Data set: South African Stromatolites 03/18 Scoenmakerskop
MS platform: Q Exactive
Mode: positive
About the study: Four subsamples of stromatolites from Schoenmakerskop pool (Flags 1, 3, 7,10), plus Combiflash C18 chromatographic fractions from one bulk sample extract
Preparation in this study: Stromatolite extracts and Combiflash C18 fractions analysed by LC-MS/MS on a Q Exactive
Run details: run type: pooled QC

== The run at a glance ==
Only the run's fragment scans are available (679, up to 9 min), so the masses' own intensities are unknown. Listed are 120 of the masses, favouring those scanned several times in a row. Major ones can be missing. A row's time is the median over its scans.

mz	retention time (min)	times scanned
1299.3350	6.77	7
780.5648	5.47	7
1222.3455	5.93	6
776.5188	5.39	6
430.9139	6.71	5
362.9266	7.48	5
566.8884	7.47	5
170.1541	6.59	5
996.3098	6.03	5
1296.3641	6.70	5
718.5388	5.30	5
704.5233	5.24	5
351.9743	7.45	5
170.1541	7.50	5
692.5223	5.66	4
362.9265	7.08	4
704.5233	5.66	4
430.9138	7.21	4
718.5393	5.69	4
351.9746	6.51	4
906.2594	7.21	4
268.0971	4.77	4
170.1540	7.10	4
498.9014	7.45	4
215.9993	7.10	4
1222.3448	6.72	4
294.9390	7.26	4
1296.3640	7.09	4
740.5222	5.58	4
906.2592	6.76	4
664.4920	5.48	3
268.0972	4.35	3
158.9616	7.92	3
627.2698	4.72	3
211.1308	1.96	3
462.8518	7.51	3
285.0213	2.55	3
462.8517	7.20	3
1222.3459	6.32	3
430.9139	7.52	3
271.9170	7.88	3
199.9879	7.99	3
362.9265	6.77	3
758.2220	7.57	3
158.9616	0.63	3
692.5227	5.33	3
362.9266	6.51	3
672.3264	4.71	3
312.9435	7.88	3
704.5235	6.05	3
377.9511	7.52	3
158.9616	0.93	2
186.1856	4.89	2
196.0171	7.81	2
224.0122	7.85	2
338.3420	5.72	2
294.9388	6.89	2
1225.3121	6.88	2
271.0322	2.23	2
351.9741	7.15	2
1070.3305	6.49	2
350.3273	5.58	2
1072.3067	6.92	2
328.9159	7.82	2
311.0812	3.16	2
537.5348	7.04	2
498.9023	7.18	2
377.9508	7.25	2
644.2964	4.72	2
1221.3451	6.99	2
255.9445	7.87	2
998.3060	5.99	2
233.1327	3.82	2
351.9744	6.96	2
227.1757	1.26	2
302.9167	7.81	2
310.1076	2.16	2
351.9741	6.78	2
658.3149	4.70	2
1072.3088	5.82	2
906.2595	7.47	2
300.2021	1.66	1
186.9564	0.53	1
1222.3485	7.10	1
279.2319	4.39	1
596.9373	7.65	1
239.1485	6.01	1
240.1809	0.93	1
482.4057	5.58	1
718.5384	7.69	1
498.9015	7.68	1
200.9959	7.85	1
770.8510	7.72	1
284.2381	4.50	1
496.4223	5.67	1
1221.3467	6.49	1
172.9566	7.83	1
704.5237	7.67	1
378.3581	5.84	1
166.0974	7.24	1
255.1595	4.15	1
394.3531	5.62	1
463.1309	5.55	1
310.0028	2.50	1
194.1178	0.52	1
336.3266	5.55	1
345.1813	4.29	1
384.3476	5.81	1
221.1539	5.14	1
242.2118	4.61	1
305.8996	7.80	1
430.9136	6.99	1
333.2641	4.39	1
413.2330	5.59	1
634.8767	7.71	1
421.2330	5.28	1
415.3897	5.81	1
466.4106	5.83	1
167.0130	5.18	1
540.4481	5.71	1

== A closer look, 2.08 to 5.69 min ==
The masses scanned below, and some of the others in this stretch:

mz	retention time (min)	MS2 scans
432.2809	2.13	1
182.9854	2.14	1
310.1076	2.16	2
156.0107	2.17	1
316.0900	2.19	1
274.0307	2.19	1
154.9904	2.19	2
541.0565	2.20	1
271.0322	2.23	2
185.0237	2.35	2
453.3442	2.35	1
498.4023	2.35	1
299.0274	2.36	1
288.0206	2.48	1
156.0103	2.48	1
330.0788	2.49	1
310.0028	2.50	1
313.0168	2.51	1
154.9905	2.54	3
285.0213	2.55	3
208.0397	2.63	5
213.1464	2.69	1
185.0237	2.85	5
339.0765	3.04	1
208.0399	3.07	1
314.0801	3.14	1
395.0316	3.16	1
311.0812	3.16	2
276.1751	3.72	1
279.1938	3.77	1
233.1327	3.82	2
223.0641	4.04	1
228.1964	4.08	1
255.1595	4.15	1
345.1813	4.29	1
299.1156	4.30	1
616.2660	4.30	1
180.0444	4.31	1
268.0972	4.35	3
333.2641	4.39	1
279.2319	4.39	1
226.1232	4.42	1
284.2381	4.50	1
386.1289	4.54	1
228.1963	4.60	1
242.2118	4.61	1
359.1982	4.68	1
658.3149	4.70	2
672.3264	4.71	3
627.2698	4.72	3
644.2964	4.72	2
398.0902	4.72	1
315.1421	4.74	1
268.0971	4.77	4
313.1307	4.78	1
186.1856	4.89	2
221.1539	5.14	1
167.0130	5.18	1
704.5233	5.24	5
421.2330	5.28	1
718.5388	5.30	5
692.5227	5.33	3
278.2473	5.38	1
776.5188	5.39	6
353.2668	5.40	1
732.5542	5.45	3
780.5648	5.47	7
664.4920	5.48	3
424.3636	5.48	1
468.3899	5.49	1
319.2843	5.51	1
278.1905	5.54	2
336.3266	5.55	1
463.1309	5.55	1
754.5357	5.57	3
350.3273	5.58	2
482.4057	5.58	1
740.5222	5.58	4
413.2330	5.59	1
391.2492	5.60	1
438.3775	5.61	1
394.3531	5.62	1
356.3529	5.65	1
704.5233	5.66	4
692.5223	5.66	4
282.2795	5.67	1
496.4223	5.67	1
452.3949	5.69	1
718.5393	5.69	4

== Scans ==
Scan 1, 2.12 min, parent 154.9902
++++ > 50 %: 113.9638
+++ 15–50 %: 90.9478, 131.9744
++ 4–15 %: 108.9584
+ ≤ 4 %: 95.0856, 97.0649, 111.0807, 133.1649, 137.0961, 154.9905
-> Likely iron adduct ion: FeC4H7N2O+.

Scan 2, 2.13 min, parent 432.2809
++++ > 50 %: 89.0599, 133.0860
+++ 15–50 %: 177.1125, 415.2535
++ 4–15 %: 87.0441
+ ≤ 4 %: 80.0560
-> Likely Nonaethylene glycol, OCCOCCOCCOCCOCCOCCOCCOCCOCCO (C18H38O10, [M+NH4]+). Likely class: Organooxygen compounds.
Candidates for C18H38O10 [M+NH4]+, with the chance of each: Nonaethylene glycol, OCCOCCOCCOCCOCCOCCOCCOCCOCCO (88%); something else (12%)
Annotated peaks: 87.0441 C4H7O2+; 89.0599 C4H9O2+ (piece *CCOCCO); 133.0860 C6H13O3+ (piece *CCOCCOCCO); 177.1125 C8H17O4+ (piece *CCOCCOCCOCCO); 415.2535 C18H39O10+

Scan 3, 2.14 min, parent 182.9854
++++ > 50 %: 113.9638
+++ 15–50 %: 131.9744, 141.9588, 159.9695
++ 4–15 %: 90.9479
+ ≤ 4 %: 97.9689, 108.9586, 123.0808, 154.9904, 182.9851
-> Likely inorganic or metal-containing ion.

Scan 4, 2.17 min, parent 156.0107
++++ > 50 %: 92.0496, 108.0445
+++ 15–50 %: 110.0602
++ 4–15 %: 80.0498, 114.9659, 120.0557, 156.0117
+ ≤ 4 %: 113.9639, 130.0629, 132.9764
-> Likely Sulfanilic acid, Nc1ccc(S(=O)(=O)O)cc1 (C6H7NO3S, [M+H-H2O]+).
Candidates for C6H7NO3S [M+H-H2O]+, with the chance of each: Sulfanilic acid, Nc1ccc(S(=O)(=O)O)cc1 (86%); something else (14%)
Annotated peaks: 80.0498 C5H6N+; 92.0496 C6H6N+ (piece *c1ccc(N)cc1); 108.0445 C6H6NO+; 156.0117 precursor

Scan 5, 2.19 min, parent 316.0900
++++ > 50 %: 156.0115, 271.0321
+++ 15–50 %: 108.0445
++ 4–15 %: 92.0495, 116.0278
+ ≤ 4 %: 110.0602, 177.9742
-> Losses from the precursor: C2H7N to 271.0321. By mass alone: 108.0445 C6H6NO+, 92.0495 C6H6N+.

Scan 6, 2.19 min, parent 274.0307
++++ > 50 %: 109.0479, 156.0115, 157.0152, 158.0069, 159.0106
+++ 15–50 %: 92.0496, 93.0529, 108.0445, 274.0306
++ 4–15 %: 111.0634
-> By mass alone: 108.0445 C6H6NO+, 92.0496 C6H6N+.

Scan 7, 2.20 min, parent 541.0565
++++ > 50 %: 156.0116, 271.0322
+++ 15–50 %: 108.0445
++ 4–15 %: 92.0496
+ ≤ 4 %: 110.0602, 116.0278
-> Possibly a dimer of the ion at 271.0322. By mass alone: 108.0445 C6H6NO+, 92.0496 C6H6N+.

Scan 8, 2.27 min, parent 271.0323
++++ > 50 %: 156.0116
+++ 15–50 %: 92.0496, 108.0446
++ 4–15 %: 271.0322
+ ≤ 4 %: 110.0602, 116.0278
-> C9H10N4O2S2, seen as [M+H]+. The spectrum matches sulfamethizole, Cc1nnc(NS(=O)(=O)c2ccc(N)cc2)s1 (MSI level 2). (Benzenoids / Benzene and substituted derivatives).
Annotated peaks: 92.0496 C6H6N+ (piece *c1ccc(N)cc1); 108.0446 C6H6NO+; 110.0602 C6H8NO+; 116.0278 C3H6N3S+; 156.0116 C6H6NO2S+ (piece *S(=O)(=O)c1ccc(N)cc1); 271.0322 precursor

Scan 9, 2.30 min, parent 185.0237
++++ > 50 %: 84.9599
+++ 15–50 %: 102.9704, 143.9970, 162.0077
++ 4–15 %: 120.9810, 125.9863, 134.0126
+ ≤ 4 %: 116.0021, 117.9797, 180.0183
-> Likely calcium adduct ion: CaC5H9N2O3+.

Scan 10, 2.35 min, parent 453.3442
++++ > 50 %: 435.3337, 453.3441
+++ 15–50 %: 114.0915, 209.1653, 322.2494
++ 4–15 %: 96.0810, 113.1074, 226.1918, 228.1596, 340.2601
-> Ion formula C24H45N4O4+; adduct and structure open. Likely class: Lactams.
Annotated peaks: 96.0810 C6H10N+; 113.1074 C6H13N2+; 114.0915 C6H12NO+; 209.1653 C12H21N2O+; 226.1918 C12H24N3O+; 228.1596 C12H22NO3+; 322.2494 C18H32N3O2+; 340.2601 C18H34N3O3+; 435.3337 C24H43N4O3+; 453.3441 precursor

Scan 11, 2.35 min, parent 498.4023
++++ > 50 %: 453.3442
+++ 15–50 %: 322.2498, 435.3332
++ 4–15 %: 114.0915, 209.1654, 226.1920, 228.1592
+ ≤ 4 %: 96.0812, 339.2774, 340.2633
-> Losses from the precursor: C2H7N to 453.3442. By mass alone: 114.0915 C6H12NO+.

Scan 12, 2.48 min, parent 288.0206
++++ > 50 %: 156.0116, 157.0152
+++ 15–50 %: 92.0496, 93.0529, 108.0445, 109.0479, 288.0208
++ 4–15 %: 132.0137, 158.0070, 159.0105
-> Likely Cc1onc(NS(=O)(=O)c2ccc(N)cc2)c1Cl (C10H10ClN3O3S, [M+H]+).
Candidates for C10H10ClN3O3S [M+H]+, with the chance of each: Cc1onc(NS(=O)(=O)c2ccc(N)cc2)c1Cl (73%); something else (27%)
Annotated peaks: 92.0496 C6H6N+ (piece *c1ccc(N)cc1); 108.0445 C6H6NO+; 156.0116 C6H6NO2S+ (piece *S(=O)(=O)c1ccc(N)cc1); 159.0105 C6H7O3S+; 288.0208 precursor

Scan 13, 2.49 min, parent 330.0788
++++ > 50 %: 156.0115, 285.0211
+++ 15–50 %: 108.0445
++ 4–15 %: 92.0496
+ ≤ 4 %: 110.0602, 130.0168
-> Ranked ion formulas (unconfirmed): C9H20N3O6S2+ 0.46; C17H16NO4S+ 0.09. Losses from the precursor: C2H7N to 285.0211. By mass alone: 108.0445 C6H6NO+, 92.0496 C6H6N+.

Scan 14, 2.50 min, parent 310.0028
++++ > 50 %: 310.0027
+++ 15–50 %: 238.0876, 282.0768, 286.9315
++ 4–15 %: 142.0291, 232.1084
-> Appears at about the same time as scan 12, and together they fit one molecule, C10H10ClN3O3S, as [M+H]+ there and [M+Na]+ here. So this ion is probably C10H10ClN3NaO3S+.

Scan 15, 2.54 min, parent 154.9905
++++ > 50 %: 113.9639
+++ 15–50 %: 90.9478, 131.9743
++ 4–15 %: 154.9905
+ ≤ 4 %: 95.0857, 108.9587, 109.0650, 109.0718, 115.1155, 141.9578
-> Likely inorganic or metal-containing ion.

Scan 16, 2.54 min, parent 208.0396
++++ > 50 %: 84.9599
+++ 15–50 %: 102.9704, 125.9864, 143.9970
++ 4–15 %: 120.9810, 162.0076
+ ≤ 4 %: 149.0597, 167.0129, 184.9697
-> Likely calcium adduct ion: CaC7H10N3O2+.

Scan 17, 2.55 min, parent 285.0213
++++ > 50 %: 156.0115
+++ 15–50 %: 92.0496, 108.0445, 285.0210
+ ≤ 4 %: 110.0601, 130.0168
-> [M+H]+, C10H9ClN4O2S, Nc1ccc(S(=O)(=O)Nc2ccc(Cl)nn2)cc1, Sulfachloropyridazine [level 2] Regioisomers cannot be ruled out by MS2. Compound class: Benzenoids > Benzene and substituted derivatives.
Annotated peaks: 92.0496 C6H6N+ (piece *c1ccc(N)cc1); 108.0445 C6H6NO+; 110.0601 C6H8NO+; 130.0168 C4H5ClN3+ (piece *Nc1ccc(Cl)nn1); 156.0115 C6H6NO2S+ (piece *S(=O)(=O)c1ccc(N)cc1); 285.0210 precursor

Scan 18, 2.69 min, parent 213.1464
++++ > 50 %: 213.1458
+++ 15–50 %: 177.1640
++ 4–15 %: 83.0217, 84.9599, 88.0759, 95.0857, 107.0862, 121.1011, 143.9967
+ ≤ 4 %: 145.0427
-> Unassigned.

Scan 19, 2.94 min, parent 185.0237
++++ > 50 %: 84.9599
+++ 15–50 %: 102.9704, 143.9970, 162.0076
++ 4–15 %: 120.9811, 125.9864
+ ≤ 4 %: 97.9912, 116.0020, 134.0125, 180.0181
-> Likely calcium adduct ion: CaC5H9N2O3+.

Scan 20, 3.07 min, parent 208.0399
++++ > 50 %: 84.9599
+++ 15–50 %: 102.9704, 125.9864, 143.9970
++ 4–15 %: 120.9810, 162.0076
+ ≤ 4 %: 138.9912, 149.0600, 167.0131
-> Likely calcium adduct ion: CaC7H10N3O2+.

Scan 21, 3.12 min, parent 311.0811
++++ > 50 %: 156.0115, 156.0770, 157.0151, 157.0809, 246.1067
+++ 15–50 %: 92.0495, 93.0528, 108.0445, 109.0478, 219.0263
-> Ion formula C12H15N4O4S+; adduct and structure open. Likely class: Benzene and substituted derivatives.
Annotated peaks: 92.0495 C6H6N+; 108.0445 C6H6NO+; 156.0115 C6H6NO2S+; 156.0770 C6H10N3O2+

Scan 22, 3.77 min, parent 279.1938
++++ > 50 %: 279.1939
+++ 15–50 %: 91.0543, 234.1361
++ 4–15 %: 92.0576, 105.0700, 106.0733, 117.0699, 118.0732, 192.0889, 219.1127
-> Losses from the precursor: C2H7N to 234.1361. By mass alone: 117.0699 C9H9+, 105.0700 C8H9+, 91.0543 C7H7+. Commonly read as 91.0543 (benzyl or tropylium), though other structures fit.

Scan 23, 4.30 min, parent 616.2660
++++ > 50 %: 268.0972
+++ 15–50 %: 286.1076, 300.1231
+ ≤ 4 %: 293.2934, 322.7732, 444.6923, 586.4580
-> Ranked ion formulas (unconfirmed): C34H38N3O8+ 0.14.

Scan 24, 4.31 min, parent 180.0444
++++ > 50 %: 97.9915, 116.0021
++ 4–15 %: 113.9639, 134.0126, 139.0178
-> Likely calcium adduct ion: CaC6H10N3O+.

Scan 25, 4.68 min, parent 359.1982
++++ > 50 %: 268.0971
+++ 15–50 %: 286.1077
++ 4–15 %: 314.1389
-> Best ion formula, uncertain: C20H27N2O4+. Some main peaks are unassigned, so the spectrum may be mixed.

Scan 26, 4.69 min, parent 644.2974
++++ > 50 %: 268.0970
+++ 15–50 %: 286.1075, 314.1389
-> Best ion formula, uncertain: C36H42N3O8+. Another ion of the same compound would help confirm this.
Annotated peaks: 268.0970 C16H14NO3+; 286.1075 C16H16NO4+; 314.1389 C18H20NO4+

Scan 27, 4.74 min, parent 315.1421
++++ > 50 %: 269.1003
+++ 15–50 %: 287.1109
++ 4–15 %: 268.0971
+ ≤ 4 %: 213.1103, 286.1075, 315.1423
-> Ranked ion formulas (unconfirmed): C19H23O2S+ 0.30; C13H24NaO7+ 0.26. Losses from the precursor: C2H4 to 287.1109, C2H6O to 269.1003.

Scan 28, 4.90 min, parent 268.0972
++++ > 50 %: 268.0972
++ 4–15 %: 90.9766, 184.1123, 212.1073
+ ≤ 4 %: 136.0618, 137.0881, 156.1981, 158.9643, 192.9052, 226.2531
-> Best ion formula, uncertain: C16H14NO3+. Likely class: Coumarins and derivatives. This scan alone may not settle the call.
Annotated peaks: 184.1123 C13H14N+; 212.1073 C14H14NO+; 268.0972 precursor

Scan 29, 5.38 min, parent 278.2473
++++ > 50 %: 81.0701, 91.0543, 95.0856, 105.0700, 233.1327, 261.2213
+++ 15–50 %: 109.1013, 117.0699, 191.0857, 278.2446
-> Best ion formula, uncertain: C18H32NO+.
Annotated peaks: 81.0701 C6H9+; 91.0543 C7H7+; 95.0856 C7H11+; 105.0700 C8H9+; 109.1013 C8H13+; 117.0699 C9H9+; 261.2213 C18H29O+

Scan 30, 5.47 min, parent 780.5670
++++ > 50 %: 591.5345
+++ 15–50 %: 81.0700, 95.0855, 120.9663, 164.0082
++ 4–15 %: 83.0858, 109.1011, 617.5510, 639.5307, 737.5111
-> By mass alone: 109.1011 C8H13+, 95.0855 C7H11+, 83.0858 C6H11+, 81.0700 C6H9+.

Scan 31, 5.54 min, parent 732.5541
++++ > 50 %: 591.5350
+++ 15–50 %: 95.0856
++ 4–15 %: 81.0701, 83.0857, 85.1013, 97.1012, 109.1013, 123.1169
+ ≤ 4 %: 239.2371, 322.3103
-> Level 3: PE 35:1 | C40H78NO8P | [M+H]+. Sum composition; the individual chains are not resolved.
Annotated peaks: 81.0701 C6H9+; 83.0857 C6H11+; 85.1013 C6H13+; 95.0856 C7H11+; 97.1012 C7H13+; 109.1013 C8H13+; 123.1169 C9H15+; 591.5350 C38H71O4+

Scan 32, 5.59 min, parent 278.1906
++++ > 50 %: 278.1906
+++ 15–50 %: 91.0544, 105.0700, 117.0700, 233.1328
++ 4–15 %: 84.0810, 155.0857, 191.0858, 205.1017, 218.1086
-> Amitriptyline, C20H23N, [M+H]+, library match (level 2). SMILES CN(C)CCC=C1c2ccccc2CCc2ccccc21 Isomers are not excluded. Class: Benzenoids > Dibenzocycloheptenes.
Annotated peaks: 84.0810 C5H10N+; 91.0544 C7H7+ benzyl/tropylium; 105.0700 C8H9+; 117.0700 C9H9+; 155.0857 C12H11+; 191.0858 C15H11+; 205.1017 C16H13+ (piece *C=C1c2ccccc2CCc2ccccc21); 218.1086 C17H14+•; 233.1328 C18H17+; 278.1906 precursor

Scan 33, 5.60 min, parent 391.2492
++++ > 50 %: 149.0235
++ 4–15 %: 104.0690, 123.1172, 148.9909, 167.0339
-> Best ion formula, uncertain: C23H35O5+.
Annotated peaks: 123.1172 C9H15+; 149.0235 C8H5O3+; 167.0339 C8H7O4+

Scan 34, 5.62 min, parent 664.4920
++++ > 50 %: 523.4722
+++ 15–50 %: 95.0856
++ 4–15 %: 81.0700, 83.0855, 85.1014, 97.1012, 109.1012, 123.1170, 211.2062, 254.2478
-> [M+H]+ of PE 30:0, C35H70NO8P (rule-based lipid annotation).
Annotated peaks: 81.0700 C6H9+; 83.0855 C6H11+; 85.1014 C6H13+; 95.0856 C7H11+; 97.1012 C7H13+; 109.1012 C8H13+; 123.1170 C9H15+; 211.2062 C14H27O+; 254.2478 C16H32NO+; 523.4722 C33H63O4+

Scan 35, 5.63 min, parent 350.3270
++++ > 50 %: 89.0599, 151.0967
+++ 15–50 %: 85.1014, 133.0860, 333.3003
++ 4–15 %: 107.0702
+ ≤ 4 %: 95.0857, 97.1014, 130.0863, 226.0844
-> Tentatively 2-[2-(2-tridecoxyethoxy)ethoxy]ethanol, CCCCCCCCCCCCCOCCOCCOCCO or a related isomer (C19H40O4, [M+NH4]+). Likely class: Organooxygen compounds.
Annotated peaks: 85.1014 C6H13+; 107.0702 C4H11O3+; 151.0967 C6H15O4+; 333.3003 C19H41O4+

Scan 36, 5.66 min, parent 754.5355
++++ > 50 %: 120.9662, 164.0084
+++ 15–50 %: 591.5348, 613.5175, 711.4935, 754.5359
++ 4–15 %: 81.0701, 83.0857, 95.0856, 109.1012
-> Ion C40H78NNaO8P+, likely [M+Na]+ of C40H78NO8P; structure open. Likely class: Glycerophospholipids.
Annotated peaks: 81.0701 C6H9+; 83.0857 C6H11+; 95.0856 C7H11+; 109.1012 C8H13+; 164.0084 C2H8NNaO4P+; 613.5175 C38H70NaO4+; 711.4935 C38H73NaO8P+; 754.5359 precursor

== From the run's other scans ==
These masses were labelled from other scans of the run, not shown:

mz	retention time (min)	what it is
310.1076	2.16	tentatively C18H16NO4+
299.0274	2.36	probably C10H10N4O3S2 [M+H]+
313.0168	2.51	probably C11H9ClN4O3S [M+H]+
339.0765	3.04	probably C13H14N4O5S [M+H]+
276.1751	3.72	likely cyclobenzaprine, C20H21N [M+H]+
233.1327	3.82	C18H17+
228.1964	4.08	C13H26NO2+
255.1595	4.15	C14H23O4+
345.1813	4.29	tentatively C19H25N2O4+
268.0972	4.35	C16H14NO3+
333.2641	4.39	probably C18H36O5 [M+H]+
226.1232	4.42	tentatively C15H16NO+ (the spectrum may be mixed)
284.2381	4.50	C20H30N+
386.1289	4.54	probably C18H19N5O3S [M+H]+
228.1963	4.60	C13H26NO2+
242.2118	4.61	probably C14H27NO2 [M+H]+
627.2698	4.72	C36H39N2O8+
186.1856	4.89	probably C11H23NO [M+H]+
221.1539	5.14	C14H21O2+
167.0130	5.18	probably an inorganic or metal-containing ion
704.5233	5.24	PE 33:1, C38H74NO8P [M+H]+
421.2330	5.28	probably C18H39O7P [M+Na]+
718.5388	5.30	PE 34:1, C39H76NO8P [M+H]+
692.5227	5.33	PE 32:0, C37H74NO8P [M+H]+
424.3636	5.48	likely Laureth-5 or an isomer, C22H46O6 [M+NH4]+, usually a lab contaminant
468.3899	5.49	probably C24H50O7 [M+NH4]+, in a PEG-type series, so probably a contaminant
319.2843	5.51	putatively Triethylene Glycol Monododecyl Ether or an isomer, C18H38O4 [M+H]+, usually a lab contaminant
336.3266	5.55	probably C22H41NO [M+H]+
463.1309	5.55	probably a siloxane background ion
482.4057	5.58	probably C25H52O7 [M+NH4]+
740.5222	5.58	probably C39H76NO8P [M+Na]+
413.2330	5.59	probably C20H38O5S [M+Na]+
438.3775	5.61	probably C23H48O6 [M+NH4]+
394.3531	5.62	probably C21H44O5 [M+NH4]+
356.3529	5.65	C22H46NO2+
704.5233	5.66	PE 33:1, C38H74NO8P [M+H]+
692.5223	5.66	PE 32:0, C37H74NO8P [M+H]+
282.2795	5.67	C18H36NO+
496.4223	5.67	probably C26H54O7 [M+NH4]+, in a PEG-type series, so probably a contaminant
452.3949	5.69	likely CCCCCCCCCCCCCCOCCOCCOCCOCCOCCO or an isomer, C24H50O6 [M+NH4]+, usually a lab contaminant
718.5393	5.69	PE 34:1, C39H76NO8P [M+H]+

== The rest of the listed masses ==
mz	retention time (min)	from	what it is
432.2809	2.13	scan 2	likely Nonaethylene glycol, C18H38O10 [M+NH4]+, usually a lab contaminant
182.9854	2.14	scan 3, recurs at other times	probably an inorganic or metal-containing ion (perhaps background, or a peak's tail)
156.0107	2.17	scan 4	likely Sulfanilic acid, C6H7NO3S [M+H-H2O]+, usually a lab contaminant
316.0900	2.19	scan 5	no label
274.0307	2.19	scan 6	no label
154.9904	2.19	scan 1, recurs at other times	probably an iron adduct ion (perhaps background, or a peak's tail)
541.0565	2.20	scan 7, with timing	probably [2M+H]+ of the molecule that gives 271.0322 (putatively sulfamethizole), often an added standard
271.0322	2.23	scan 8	putatively sulfamethizole, C9H10N4O2S2 [M+H]+, often an added standard
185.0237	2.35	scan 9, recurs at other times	probably a calcium adduct ion (perhaps background, or a peak's tail)
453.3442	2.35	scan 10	C24H45N4O4+
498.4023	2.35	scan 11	no label
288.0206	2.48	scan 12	likely Cc1onc(NS(=O)(=O)c2ccc(N)cc2)c1Cl, C10H10ClN3O3S [M+H]+, often an added standard
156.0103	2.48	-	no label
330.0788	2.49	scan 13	no label
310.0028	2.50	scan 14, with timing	probably [M+Na]+ of the molecule that gives 288.0206 (likely Cc1onc(NS(=O)(=O)c2ccc(N)cc2)c1Cl), often an added standard
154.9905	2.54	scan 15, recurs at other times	probably an inorganic or metal-containing ion (perhaps background, or a peak's tail)
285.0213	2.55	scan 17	putatively Sulfachloropyridazine, C10H9ClN4O2S [M+H]+, often an added standard
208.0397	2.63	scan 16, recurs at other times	probably a calcium adduct ion (perhaps background, or a peak's tail)
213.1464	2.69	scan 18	no label
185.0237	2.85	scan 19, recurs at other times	probably a calcium adduct ion (perhaps background, or a peak's tail)
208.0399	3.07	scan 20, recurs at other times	probably a calcium adduct ion (perhaps background, or a peak's tail)
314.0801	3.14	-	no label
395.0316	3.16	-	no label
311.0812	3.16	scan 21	C12H15N4O4S+
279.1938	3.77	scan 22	no label
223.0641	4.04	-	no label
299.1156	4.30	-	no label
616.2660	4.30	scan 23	no label
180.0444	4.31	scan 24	probably a calcium adduct ion
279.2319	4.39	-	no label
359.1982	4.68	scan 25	tentatively C20H27N2O4+ (the spectrum may be mixed)
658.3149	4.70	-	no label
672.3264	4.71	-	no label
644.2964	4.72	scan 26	tentatively C36H42N3O8+
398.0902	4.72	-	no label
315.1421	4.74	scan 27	no label
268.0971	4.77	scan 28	tentatively C16H14NO3+
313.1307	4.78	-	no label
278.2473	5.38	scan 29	tentatively C18H32NO+
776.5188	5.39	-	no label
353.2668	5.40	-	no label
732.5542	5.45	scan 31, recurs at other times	PE 35:1, C40H78NO8P [M+H]+ (perhaps background, or a peak's tail)
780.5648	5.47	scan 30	no label
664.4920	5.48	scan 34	PE 30:0, C35H70NO8P [M+H]+
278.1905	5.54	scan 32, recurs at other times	putatively Amitriptyline, C20H23N [M+H]+ (perhaps background, or a peak's tail)
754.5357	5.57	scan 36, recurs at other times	probably C40H78NO8P [M+Na]+ (perhaps background, or a peak's tail)
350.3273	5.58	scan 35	tentatively 2-[2-(2-tridecoxyethoxy)ethoxy]ethanol or an isomer, C19H40O4 [M+NH4]+, usually a lab contaminant
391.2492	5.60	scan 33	tentatively C23H35O5+

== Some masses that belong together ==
- At 2.23 min, 2 masses probably come from one molecule, putatively sulfamethizole (C9H10N4O2S2), often an added standard: 271.0322 [M+H]+ and 541.0565 [2M+H]+.
- At 2.48 min, 2 masses probably come from one molecule, likely Cc1onc(NS(=O)(=O)c2ccc(N)cc2)c1Cl (C10H10ClN3O3S), often an added standard: 288.0206 [M+H]+ and 310.0028 [M+Na]+.